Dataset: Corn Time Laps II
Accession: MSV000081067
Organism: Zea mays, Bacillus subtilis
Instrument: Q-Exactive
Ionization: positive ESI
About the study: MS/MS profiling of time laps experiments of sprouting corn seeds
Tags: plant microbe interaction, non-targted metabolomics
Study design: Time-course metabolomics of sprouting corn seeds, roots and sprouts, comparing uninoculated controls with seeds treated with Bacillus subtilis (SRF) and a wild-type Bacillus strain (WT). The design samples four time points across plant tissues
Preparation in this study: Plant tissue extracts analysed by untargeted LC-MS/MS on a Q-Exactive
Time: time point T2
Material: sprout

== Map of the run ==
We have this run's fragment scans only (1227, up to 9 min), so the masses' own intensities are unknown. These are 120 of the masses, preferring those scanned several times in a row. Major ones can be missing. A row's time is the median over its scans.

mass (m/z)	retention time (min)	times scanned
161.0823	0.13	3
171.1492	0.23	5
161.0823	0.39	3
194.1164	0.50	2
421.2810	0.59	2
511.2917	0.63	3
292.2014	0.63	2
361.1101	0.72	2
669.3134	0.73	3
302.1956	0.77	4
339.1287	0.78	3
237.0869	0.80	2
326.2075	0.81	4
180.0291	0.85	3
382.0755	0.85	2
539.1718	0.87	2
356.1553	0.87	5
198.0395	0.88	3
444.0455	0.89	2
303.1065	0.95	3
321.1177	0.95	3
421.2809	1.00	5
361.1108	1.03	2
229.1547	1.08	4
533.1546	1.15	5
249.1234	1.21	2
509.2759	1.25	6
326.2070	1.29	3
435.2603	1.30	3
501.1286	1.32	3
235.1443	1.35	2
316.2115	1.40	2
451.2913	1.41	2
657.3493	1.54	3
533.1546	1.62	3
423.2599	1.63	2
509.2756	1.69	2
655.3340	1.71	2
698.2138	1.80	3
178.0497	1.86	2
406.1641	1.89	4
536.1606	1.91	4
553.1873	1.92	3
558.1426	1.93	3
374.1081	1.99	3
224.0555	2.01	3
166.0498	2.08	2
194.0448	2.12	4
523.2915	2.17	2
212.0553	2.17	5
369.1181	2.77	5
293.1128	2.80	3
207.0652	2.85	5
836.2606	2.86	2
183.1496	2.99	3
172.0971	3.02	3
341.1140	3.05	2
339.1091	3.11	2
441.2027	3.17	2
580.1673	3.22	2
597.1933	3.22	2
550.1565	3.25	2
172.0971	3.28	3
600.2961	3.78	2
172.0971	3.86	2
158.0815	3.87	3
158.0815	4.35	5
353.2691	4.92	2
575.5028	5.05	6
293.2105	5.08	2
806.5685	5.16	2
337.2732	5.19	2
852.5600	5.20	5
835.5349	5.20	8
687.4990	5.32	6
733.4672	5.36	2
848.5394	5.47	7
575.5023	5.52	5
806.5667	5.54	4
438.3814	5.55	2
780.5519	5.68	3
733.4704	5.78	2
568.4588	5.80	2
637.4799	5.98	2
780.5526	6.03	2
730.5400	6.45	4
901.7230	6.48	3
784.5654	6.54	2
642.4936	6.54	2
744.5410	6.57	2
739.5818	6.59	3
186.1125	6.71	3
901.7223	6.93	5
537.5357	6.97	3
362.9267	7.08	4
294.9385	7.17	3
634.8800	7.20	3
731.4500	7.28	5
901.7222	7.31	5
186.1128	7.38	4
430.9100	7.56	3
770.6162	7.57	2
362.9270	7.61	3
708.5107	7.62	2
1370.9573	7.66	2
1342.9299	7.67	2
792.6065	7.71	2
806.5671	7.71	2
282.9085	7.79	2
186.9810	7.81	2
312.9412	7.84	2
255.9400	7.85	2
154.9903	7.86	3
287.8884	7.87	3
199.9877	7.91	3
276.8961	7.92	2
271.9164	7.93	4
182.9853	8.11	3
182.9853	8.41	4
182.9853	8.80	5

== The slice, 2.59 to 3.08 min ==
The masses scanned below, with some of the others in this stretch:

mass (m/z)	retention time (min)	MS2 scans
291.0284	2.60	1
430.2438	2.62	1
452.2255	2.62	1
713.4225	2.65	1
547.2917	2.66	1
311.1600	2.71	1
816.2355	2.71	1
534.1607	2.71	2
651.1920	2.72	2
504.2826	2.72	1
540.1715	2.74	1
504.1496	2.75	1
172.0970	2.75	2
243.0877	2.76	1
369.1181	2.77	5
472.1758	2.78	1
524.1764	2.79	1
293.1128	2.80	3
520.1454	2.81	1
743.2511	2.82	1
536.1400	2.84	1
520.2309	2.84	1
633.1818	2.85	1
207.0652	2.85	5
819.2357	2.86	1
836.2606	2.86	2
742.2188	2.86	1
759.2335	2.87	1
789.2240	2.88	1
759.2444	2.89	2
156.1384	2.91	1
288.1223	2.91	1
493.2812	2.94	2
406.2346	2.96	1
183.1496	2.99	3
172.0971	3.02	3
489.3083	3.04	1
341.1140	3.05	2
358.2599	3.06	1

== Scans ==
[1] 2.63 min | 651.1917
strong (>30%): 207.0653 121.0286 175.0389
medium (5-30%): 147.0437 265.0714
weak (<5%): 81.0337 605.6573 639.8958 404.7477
[M+H-H2O]+ of C30H36O17; a weak lead is Tenuifoliside B, COc1cc(C=CC(=O)OC2C(O)C(CO)OC2(CO)OC2OC(COC(=O)c3ccc(O)cc3)C(O)C(O)C2O)cc(OC)c1O or something close to it. (p = 0.53).
Peaks:
- m/z 81.0337 C5H5O+
- m/z 121.0286 C7H5O2+
- m/z 147.0437 C9H7O2+
- m/z 175.0389 C10H7O3+
- m/z 207.0653 C11H11O4+
- m/z 265.0714 C13H13O6+

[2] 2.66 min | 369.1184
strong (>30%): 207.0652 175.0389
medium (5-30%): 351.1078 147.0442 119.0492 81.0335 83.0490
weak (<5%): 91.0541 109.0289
Ion formula C17H21O9+; adduct and structure open. (p = 1.00).
Peaks:
- m/z 81.0335 C5H5O+
- m/z 83.0490 C5H7O+
- m/z 119.0492 C8H7O+
- m/z 147.0442 C9H7O2+
- m/z 175.0389 C10H7O3+ loss of C7H14O6
- m/z 207.0652 C11H11O4+ loss of C6H10O5
- m/z 351.1078 C17H19O8+ loss of H2O

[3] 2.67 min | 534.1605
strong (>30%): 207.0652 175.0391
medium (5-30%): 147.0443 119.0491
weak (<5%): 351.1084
Ion formula C25H28NO12+; adduct and structure open. (p = 0.99).
Peaks:
- m/z 119.0491 C8H7O+
- m/z 147.0443 C9H7O2+
- m/z 175.0391 C10H7O3+
- m/z 207.0652 C11H11O4+

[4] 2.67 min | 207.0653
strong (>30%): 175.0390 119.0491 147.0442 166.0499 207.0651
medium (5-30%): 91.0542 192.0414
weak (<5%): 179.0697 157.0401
Ion formula C11H11O4+; adduct and structure open. (p = 1.00). Class: Cinnamic acids and derivatives.
Peaks:
- m/z 91.0542 C7H7+ loss of C4H4O4
- m/z 119.0491 C8H7O+ loss of C3H4O3
- m/z 147.0442 C9H7O2+ loss of C2H4O2
- m/z 175.0390 C10H7O3+ loss of CH4O
- m/z 207.0651 C11H11O4+ precursor

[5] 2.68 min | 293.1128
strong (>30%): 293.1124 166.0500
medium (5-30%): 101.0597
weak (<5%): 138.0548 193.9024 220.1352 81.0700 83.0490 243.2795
Ranked ion formulas (unconfirmed): C14H17N2O5+, score 0.76. Top candidate: [M+H]+ of C14H16N2O5. If C14H17N2O5+: peaks explained: 166.0500 C8H8NO3+, 138.0548 C7H8NO2+, 101.0597 C5H9O2+.

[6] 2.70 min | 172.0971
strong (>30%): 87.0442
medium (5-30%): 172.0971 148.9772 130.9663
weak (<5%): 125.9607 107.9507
Best ion formula, uncertain: C8H14NO3+. Possibly formed in the source. (p = 0.77).
Peaks:
- m/z 87.0442 C4H7O2+ loss of C4H7NO
- m/z 172.0971 C8H14NO3+ precursor

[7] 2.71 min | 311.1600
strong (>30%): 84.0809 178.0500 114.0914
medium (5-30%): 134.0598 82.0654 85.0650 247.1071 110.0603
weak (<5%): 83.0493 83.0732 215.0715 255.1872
Best ion formula, uncertain: C15H23N2O5+. Another ion of the same compound would help confirm this. (p = 0.57).
Peaks:
- m/z 82.0654 C5H8N+
- m/z 83.0493 C5H7O+
- m/z 84.0809 C5H10N+
- m/z 85.0650 C5H9O+
- m/z 110.0603 C6H8NO+
- m/z 114.0914 C6H12NO+ loss of C9H11NO4
- m/z 134.0598 C8H8NO+ loss of C7H15NO4
- m/z 178.0500 C9H8NO3+ loss of C6H15NO2
- m/z 247.1071 C13H15N2O3+

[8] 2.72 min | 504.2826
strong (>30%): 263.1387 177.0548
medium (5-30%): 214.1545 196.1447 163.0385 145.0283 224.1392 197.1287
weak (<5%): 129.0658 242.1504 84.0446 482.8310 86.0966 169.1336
Ion formula C25H38N5O6+; adduct and structure open. (p = 0.97).
Peaks:
- m/z 129.0658 C5H9N2O2+
- m/z 145.0283 C9H5O2+
- m/z 163.0385 C9H7O3+
- m/z 177.0548 C10H9O3+
- m/z 196.1447 C10H18N3O+
- m/z 197.1287 C10H17N2O2+
- m/z 214.1545 C10H20N3O2+
- m/z 224.1392 C11H18N3O2+
- m/z 263.1387 C14H19N2O3+

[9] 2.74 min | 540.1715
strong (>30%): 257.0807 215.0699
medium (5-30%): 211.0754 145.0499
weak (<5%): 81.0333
Ion C24H30NO13+, likely [M+NH4]+ of C24H26O13; structure open. (p = 0.90).
Peaks:
- m/z 81.0333 C5H5O+
- m/z 145.0499 C6H9O4+
- m/z 211.0754 C14H11O2+
- m/z 215.0699 C13H11O3+
- m/z 257.0807 C15H13O4+

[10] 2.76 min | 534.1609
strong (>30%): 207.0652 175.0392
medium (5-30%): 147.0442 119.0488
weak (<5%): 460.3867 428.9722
Ion formula C25H28NO12+; adduct and structure open. (p = 0.99).
Peaks:
- m/z 119.0488 C8H7O+
- m/z 147.0442 C9H7O2+
- m/z 175.0392 C10H7O3+
- m/z 207.0652 C11H11O4+

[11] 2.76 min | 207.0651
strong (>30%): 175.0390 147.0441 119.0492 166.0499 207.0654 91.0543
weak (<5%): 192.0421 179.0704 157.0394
Ion formula C11H11O4+; adduct and structure open. (p = 1.00).
Peaks:
- m/z 91.0543 C7H7+ loss of C4H4O4
- m/z 119.0492 C8H7O+ loss of C3H4O3
- m/z 147.0441 C9H7O2+ loss of C2H4O2
- m/z 175.0390 C10H7O3+ loss of CH4O
- m/z 207.0654 C11H11O4+ precursor

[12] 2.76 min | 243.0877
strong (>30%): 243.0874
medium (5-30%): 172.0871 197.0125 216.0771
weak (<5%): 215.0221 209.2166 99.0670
lumichrome, Cc1cc2nc3[nH]c(=O)[nH]c(=O)c3nc2cc1C; C12H10N4O2, [M+H]+. No standard was run. (p = 0.92).
Possible structures for C12H10N4O2 [M+H]+ (probability):
- lumichrome, Cc1cc2nc3[nH]c(=O)[nH]c(=O)c3nc2cc1C 92%
- not listed 8%
Peaks:
- m/z 172.0871 C10H10N3+ loss of C2HNO2
- m/z 216.0771 C11H10N3O2+ loss of HCN
- m/z 243.0874 C12H11N4O2+ precursor

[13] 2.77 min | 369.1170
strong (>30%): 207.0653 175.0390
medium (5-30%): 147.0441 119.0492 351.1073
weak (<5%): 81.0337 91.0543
Ion formula C17H21O9+; adduct and structure open. (p = 1.00). Class: Cinnamic acids and derivatives.
Peaks:
- m/z 119.0492 C8H7O+
- m/z 147.0441 C9H7O2+
- m/z 175.0390 C10H7O3+ loss of C7H14O6
- m/z 207.0653 C11H11O4+ loss of C6H10O5
- m/z 351.1073 C17H19O8+ loss of H2O

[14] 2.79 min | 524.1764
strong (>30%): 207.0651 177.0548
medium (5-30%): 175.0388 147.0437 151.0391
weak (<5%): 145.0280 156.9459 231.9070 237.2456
Ion C24H30NO12+, likely [M+NH4]+ of C24H26O12; structure open. (p = 0.92).
Possible structures for C24H26O12 [M+NH4]+ (probability):
- COc1cc(C=CC(=O)OCC2OC(Oc3ccccc3C(=O)O)C(O)C(O)C2O)cc(OC)c1O (in silico) 18%
- not listed 82%
Peaks:
- m/z 145.0280 C9H5O2+
- m/z 147.0437 C9H7O2+
- m/z 151.0391 C8H7O3+
- m/z 175.0388 C10H7O3+
- m/z 177.0548 C10H9O3+
- m/z 207.0651 C11H11O4+

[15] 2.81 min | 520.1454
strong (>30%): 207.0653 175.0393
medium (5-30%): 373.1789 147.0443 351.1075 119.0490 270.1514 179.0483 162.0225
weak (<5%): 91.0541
Ion formula C24H26NO12+; adduct and structure open. (p = 0.97).
Peaks:
- m/z 119.0490 C8H7O+
- m/z 147.0443 C9H7O2+
- m/z 175.0393 C10H7O3+
- m/z 179.0483 C13H7O+
- m/z 207.0653 C11H11O4+
- m/z 351.1075 C17H19O8+ loss of C7H7NO4

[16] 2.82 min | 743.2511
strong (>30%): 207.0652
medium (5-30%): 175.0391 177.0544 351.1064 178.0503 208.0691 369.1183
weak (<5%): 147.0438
Ranked ion formulas (unconfirmed): C32H43N2O18+, score 0.33.

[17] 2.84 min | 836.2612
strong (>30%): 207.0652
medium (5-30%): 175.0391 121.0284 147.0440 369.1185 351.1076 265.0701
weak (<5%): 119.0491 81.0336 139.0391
Ion C38H46NO20+, likely [M+NH4]+ of C38H42O20; structure open. (p = 0.94).
Possible structures for C38H42O20 [M+NH4]+ (probability):
- COc1cc(C=CC(=O)OCC2OC(OCC3OC(OC4=Cc5c(O)cc(O)cc5OC4c4ccc(O)c(O)c4)C(O)C(O)C3O)C(O)C(O)C2O)cc(OC)c1O 7%
- COc1cc(C=CC(=O)OC2C(COC3OC(CO)C(O)C(O)C3O)OC(OC3=Cc4c(O)cc(O)cc4OC3c3ccc(O)c(O)c3)C(O)C2O)cc(OC)c1O 5%
- not listed 88%
Peaks:
- m/z 119.0491 C8H7O+
- m/z 121.0284 C7H5O2+
- m/z 147.0440 C9H7O2+
- m/z 175.0391 C10H7O3+
- m/z 207.0652 C11H11O4+
- m/z 265.0701 C13H13O6+
- m/z 351.1076 C17H19O8+
- m/z 369.1185 C17H21O9+

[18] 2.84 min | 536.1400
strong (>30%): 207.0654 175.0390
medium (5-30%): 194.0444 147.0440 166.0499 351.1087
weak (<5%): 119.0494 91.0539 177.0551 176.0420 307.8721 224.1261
Ion C24H26NO13+, likely [M+NH4]+ of C24H22O13; structure open. (p = 0.91).
Possible structures for C24H22O13 [M+NH4]+ (probability):
- COc1cc(C=CC(=O)OC(C(=O)O)C(OC(=O)C=Cc2ccc(O)c(O)c2)C(=O)O)cc(OC)c1O (in silico) 15%
- not listed 85%
Peaks:
- m/z 119.0494 C8H7O+
- m/z 147.0440 C9H7O2+
- m/z 166.0499 C8H8NO3+
- m/z 175.0390 C10H7O3+
- m/z 194.0444 C9H8NO4+
- m/z 207.0654 C11H11O4+
- m/z 351.1087 C17H19O8+ loss of C7H7NO5

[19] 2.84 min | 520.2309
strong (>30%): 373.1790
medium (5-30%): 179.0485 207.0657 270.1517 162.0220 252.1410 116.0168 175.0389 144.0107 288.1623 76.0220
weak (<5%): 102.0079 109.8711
Ion C22H38N3O9S+, likely [M+H]+ of C22H37N3O9S; structure open. (p = 0.90).
Peaks:
- m/z 76.0220 C2H6NS+
- m/z 116.0168 C4H6NOS+
- m/z 144.0107 C5H6NO2S+
- m/z 162.0220 C5H8NO3S+
- m/z 175.0389 C10H7O3+
- m/z 207.0657 C11H11O4+
- m/z 252.1410 C14H22NOS+
- m/z 270.1517 C14H24NO2S+
- m/z 288.1623 C14H26NO3S+
- m/z 373.1790 C17H29N2O5S+ loss of C5H9NO4

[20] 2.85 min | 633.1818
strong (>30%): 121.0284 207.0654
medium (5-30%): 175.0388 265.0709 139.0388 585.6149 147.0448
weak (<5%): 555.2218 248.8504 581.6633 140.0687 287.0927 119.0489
Best ion formula, uncertain: C30H33O15+. (p = 0.89).
Peaks:
- m/z 121.0284 C7H5O2+
- m/z 139.0388 C7H7O3+
- m/z 147.0448 C9H7O2+
- m/z 175.0388 C10H7O3+
- m/z 207.0654 C11H11O4+
- m/z 265.0709 C13H13O6+
- m/z 287.0927 C16H15O5+

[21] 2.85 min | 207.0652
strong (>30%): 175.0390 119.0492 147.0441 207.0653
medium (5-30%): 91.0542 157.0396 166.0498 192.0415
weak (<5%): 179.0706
Ion formula C11H11O4+; adduct and structure open. Possibly formed in the source. (p = 1.00).
Peaks:
- m/z 91.0542 C7H7+ loss of C4H4O4
- m/z 119.0492 C8H7O+ loss of C3H4O3
- m/z 147.0441 C9H7O2+ loss of C2H4O2
- m/z 175.0390 C10H7O3+ loss of CH4O
- m/z 179.0706 C10H11O3+ loss of CO
- m/z 207.0653 C11H11O4+ precursor

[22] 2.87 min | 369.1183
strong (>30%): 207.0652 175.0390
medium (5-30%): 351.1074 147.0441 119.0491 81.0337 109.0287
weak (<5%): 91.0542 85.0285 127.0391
Ion formula C17H21O9+; adduct and structure open. (p = 1.00). Class: Cinnamic acids and derivatives.
Peaks:
- m/z 81.0337 C5H5O+
- m/z 91.0542 C7H7+
- m/z 109.0287 C6H5O2+
- m/z 119.0491 C8H7O+
- m/z 147.0441 C9H7O2+
- m/z 175.0390 C10H7O3+ loss of C7H14O6
- m/z 207.0652 C11H11O4+ loss of C6H10O5
- m/z 351.1074 C17H19O8+ loss of H2O

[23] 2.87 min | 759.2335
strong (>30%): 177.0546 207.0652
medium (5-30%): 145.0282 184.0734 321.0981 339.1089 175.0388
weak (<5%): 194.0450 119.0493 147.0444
Formula only (level 4): C33H42O20, [M+H]+.
Peaks:
- m/z 145.0282 C9H5O2+
- m/z 175.0388 C10H7O3+
- m/z 177.0546 C10H9O3+
- m/z 207.0652 C11H11O4+
- m/z 321.0981 C16H17O7+
- m/z 339.1089 C16H19O8+

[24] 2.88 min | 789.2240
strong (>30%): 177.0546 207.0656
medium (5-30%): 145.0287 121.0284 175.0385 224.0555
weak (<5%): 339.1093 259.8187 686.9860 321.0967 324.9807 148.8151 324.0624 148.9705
Ion C37H41O19+, likely [M+H]+ of C37H40O19; structure open. (p = 0.83).
Peaks:
- m/z 121.0284 C7H5O2+
- m/z 145.0287 C9H5O2+
- m/z 175.0385 C10H7O3+
- m/z 177.0546 C10H9O3+
- m/z 207.0656 C11H11O4+

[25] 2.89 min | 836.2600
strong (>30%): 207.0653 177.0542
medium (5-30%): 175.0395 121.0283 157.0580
[M+NH4]+ of C38H42O20; a weak lead is COc1cc(C=CC(=O)OCC2OC(OCC3OC(OC4=Cc5c(O)cc(O)cc5OC4c4ccc(O)c(O)c4)C(O)C(O)C3O)C(O)C(O)C2O)cc(OC)c1O or something close to it. (p = 0.50).
Possible structures for C38H42O20 [M+NH4]+ (probability):
- COc1cc(C=CC(=O)OCC2OC(OCC3OC(OC4=Cc5c(O)cc(O)cc5OC4c4ccc(O)c(O)c4)C(O)C(O)C3O)C(O)C(O)C2O)cc(OC)c1O 37%
- COc1cc(C=CC(=O)OC2C(COC3OC(CO)C(O)C(O)C3O)OC(OC3=Cc4c(O)cc(O)cc4OC3c3ccc(O)c(O)c3)C(O)C2O)cc(OC)c1O 12%
- COc1cc(C=CC(=O)OC2C(CO)OC(OCC3OC(OC4=Cc5c(O)cc(O)cc5OC4c4ccc(O)c(O)c4)C(O)C(O)C3O)C(O)C2O)cc(OC)c1O 11%
- not listed 40%
Peaks:
- m/z 121.0283 C7H5O2+
- m/z 175.0395 C10H7O3+
- m/z 177.0542 C10H9O3+
- m/z 207.0653 C11H11O4+

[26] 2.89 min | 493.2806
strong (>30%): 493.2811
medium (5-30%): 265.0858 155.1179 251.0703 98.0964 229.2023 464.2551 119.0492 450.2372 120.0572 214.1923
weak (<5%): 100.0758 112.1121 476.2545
[M+H]+ of C28H36N4O4; a weak lead is O=C1C2c3cc(ccc3OC2c2ccc(O)cc2)C2CC(O)=NCCCN1CCCCNCCCN2 or something close to it. (p = 0.52).
Possible structures for C28H36N4O4 [M+H]+ (probability):
- O=C1C2c3cc(ccc3OC2c2ccc(O)cc2)C2CC(O)=NCCCN1CCCCNCCCN2 35%
- O=C1CC2NCCCNCCCCN(CCCN1)C(=O)C=Cc1ccc(O)c(c1)Oc1ccc2cc1 12%
- O=C1CC2NCCCNCCCCN(CCCN1)C(=O)C1c3c(cccc32)OC1c1ccc(O)cc1 11%
- O=C1CC2NCCCCNCCCN(CCCN1)C(=O)C1c3cc2ccc3OC1c1ccc(O)cc1 6%
- not listed 36%
Peaks:
- m/z 98.0964 C6H12N+
- m/z 100.0758 C5H10NO+
- m/z 112.1121 C7H14N+
- m/z 119.0492 C8H7O+
- m/z 120.0572 C8H8O+•
- m/z 155.1179 C8H15N2O+
- m/z 214.1923 C11H24N3O+
- m/z 229.2023 C11H25N4O+
- m/z 251.0703 C16H11O3+
- m/z 265.0858 C17H13O3+
- m/z 450.2372 C26H32N3O4+ loss of C2H5N
- m/z 464.2551 C27H34N3O4+ loss of CH3N
- m/z 476.2545 C28H34N3O4+ loss of NH3
- m/z 493.2811 C28H37N4O4+ precursor

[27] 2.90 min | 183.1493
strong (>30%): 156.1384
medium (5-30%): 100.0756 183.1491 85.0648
Ion C10H19N2O+, likely [M+H]+ of C10H18N2O; structure open. (p = 0.99).
Peaks:
- m/z 85.0648 C5H9O+ loss of C5H10N2
- m/z 100.0756 C5H10NO+ loss of C5H9N
- m/z 156.1384 C9H18NO+ loss of HCN
- m/z 183.1491 C10H19N2O+ precursor

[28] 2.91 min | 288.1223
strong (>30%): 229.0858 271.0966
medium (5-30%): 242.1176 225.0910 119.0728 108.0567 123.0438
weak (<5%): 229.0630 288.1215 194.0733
Ion C16H18NO4+, likely [M+H]+ of C16H17NO4; structure open. (p = 1.00). Class: Benzene and substituted derivatives.
Possible structures for C16H17NO4 [M+H]+ (probability):
- 2-amino-3-[4-(4-methoxyphenoxy)phenyl]propanoic acid, COc1ccc(Oc2ccc(CC(N)C(=O)O)cc2)cc1 (in silico) 22%
- not listed 78%
Peaks:
- m/z 119.0728 C8H9N+•
- m/z 123.0438 C7H7O2+ loss of C9H11NO2
- m/z 225.0910 C15H13O2+ loss of CH5NO2
- m/z 229.0858 C14H13O3+ loss of C2H5NO
- m/z 242.1176 C15H16NO2+ loss of CH2O2
- m/z 271.0966 C16H15O4+ loss of NH3
- m/z 288.1215 C16H18NO4+ precursor

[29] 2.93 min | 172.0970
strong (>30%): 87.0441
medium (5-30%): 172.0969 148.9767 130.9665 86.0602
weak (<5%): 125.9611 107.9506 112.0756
Best ion formula, uncertain: C8H14NO3+. A better scan would help confirm this. (p = 0.80).
Peaks:
- m/z 86.0602 C4H8NO+ loss of C4H6O2
- m/z 87.0441 C4H7O2+ loss of C4H7NO
- m/z 172.0969 C8H14NO3+ precursor

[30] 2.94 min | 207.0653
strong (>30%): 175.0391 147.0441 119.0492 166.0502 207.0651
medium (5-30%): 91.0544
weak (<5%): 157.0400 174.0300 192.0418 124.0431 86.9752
Ion formula C11H11O4+; adduct and structure open. (p = 1.00).
Peaks:
- m/z 91.0544 C7H7+ loss of C4H4O4
- m/z 119.0492 C8H7O+ loss of C3H4O3
- m/z 147.0441 C9H7O2+ loss of C2H4O2
- m/z 175.0391 C10H7O3+ loss of CH4O
- m/z 207.0651 C11H11O4+ precursor

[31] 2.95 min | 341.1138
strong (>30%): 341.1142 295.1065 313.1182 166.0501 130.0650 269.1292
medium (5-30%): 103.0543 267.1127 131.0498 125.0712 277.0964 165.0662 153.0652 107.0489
Best ion formula, uncertain: C18H17N2O5+. (p = 0.56).
Peaks:
- m/z 103.0543 C8H7+
- m/z 107.0489 C7H7O+
- m/z 125.0712 C6H9N2O+
- m/z 130.0650 C9H8N+
- m/z 131.0498 C9H7O+
- m/z 153.0652 C7H9N2O2+ loss of C11H8O3
- m/z 165.0662 C8H9N2O2+ loss of C10H8O3
- m/z 166.0501 C8H8NO3+ loss of C10H9NO2
- m/z 267.1127 C16H15N2O2+ loss of C2H2O3
- m/z 269.1292 C16H17N2O2+ loss of C2O3
- m/z 277.0964 C17H13N2O2+ loss of CH2O2 + H2O
- m/z 295.1065 C17H15N2O3+ loss of CH2O2
- m/z 313.1182 C17H17N2O4+ loss of CO
- m/z 341.1142 C18H17N2O5+ precursor

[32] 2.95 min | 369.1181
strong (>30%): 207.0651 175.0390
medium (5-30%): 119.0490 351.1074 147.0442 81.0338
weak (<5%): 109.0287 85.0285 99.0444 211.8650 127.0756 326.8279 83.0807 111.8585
Ion formula C17H21O9+; adduct and structure open. (p = 1.00). Class: Cinnamic acids and derivatives.
Peaks:
- m/z 81.0338 C5H5O+
- m/z 109.0287 C6H5O2+
- m/z 119.0490 C8H7O+
- m/z 147.0442 C9H7O2+
- m/z 175.0390 C10H7O3+ loss of C7H14O6
- m/z 207.0651 C11H11O4+ loss of C6H10O5
- m/z 351.1074 C17H19O8+ loss of H2O

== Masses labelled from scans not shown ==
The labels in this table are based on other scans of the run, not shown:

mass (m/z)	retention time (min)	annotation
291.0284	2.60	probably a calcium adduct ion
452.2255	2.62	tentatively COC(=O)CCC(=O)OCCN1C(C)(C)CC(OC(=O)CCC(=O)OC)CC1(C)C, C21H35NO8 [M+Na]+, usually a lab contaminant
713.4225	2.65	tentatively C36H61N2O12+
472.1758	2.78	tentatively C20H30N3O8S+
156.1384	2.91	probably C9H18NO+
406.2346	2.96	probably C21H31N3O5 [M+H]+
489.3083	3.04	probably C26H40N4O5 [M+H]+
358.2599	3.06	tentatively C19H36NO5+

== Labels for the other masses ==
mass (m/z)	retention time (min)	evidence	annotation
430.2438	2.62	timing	probably [M+H]+ of the molecule that gives 452.2255 (C21H35NO8), usually a lab contaminant
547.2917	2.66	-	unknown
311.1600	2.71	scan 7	tentatively C15H23N2O5+
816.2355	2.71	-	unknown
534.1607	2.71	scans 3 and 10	C25H28NO12+
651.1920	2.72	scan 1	tentatively Tenuifoliside B or an isomer, C30H36O17 [M+H-H2O]+
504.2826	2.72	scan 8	C25H38N5O6+
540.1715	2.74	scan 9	probably C24H26O13 [M+NH4]+
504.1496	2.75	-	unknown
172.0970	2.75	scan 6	tentatively C8H14NO3+
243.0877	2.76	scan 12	lumichrome, C12H10N4O2 [M+H]+
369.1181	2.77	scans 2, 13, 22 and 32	C17H21O9+
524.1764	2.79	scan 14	probably C24H26O12 [M+NH4]+
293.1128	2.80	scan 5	unknown
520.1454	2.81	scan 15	C24H26NO12+
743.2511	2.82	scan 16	unknown
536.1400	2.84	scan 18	probably C24H22O13 [M+NH4]+
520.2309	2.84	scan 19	probably C22H37N3O9S [M+H]+
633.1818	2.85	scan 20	tentatively C30H33O15+
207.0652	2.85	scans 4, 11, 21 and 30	C11H11O4+
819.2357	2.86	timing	probably [M+H]+ of the molecule that gives 836.2606 (C38H42O20)
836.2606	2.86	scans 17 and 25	tentatively COc1cc(C=CC(=O)OCC2OC(OCC3OC(OC4=Cc5c(O)cc(O)cc5OC4c4ccc(O)c(O)c4)C(O)C(O)C3O)C(O)C(O)C2O)cc(OC)c1O or an isomer, C38H42O20 [M+NH4]+
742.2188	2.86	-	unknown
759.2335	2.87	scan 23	probably C33H42O20 [M+H]+
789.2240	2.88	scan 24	probably C37H40O19 [M+H]+
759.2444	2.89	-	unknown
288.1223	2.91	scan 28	probably C16H17NO4 [M+H]+
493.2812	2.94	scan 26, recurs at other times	tentatively O=C1C2c3cc(ccc3OC2c2ccc(O)cc2)C2CC(O)=NCCCN1CCCCNCCCN2 or an isomer, C28H36N4O4 [M+H]+ (perhaps background, or a peak's tail)
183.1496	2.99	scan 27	probably C10H18N2O [M+H]+
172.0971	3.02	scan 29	tentatively C8H14NO3+
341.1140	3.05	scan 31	tentatively C18H17N2O5+

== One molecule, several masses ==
- At 2.62 min, 2 masses probably come from one molecule, tentatively COC(=O)CCC(=O)OCCN1C(C)(C)CC(OC(=O)CCC(=O)OC)CC1(C)C (C21H35NO8), usually a lab contaminant: 452.2255 [M+Na]+ and 430.2438 [M+H]+.
- At 2.86 min, 2 masses probably come from one molecule, tentatively COc1cc(C=CC(=O)OCC2OC(OCC3OC(OC4=Cc5c(O)cc(O)cc5OC4c4ccc(O)c(O)c4)C(O)C(O)C3O)C(O)C(O)C2O)cc(OC)c1O or an isomer (C38H42O20): 836.2606 [M+NH4]+ and 819.2357 [M+H]+.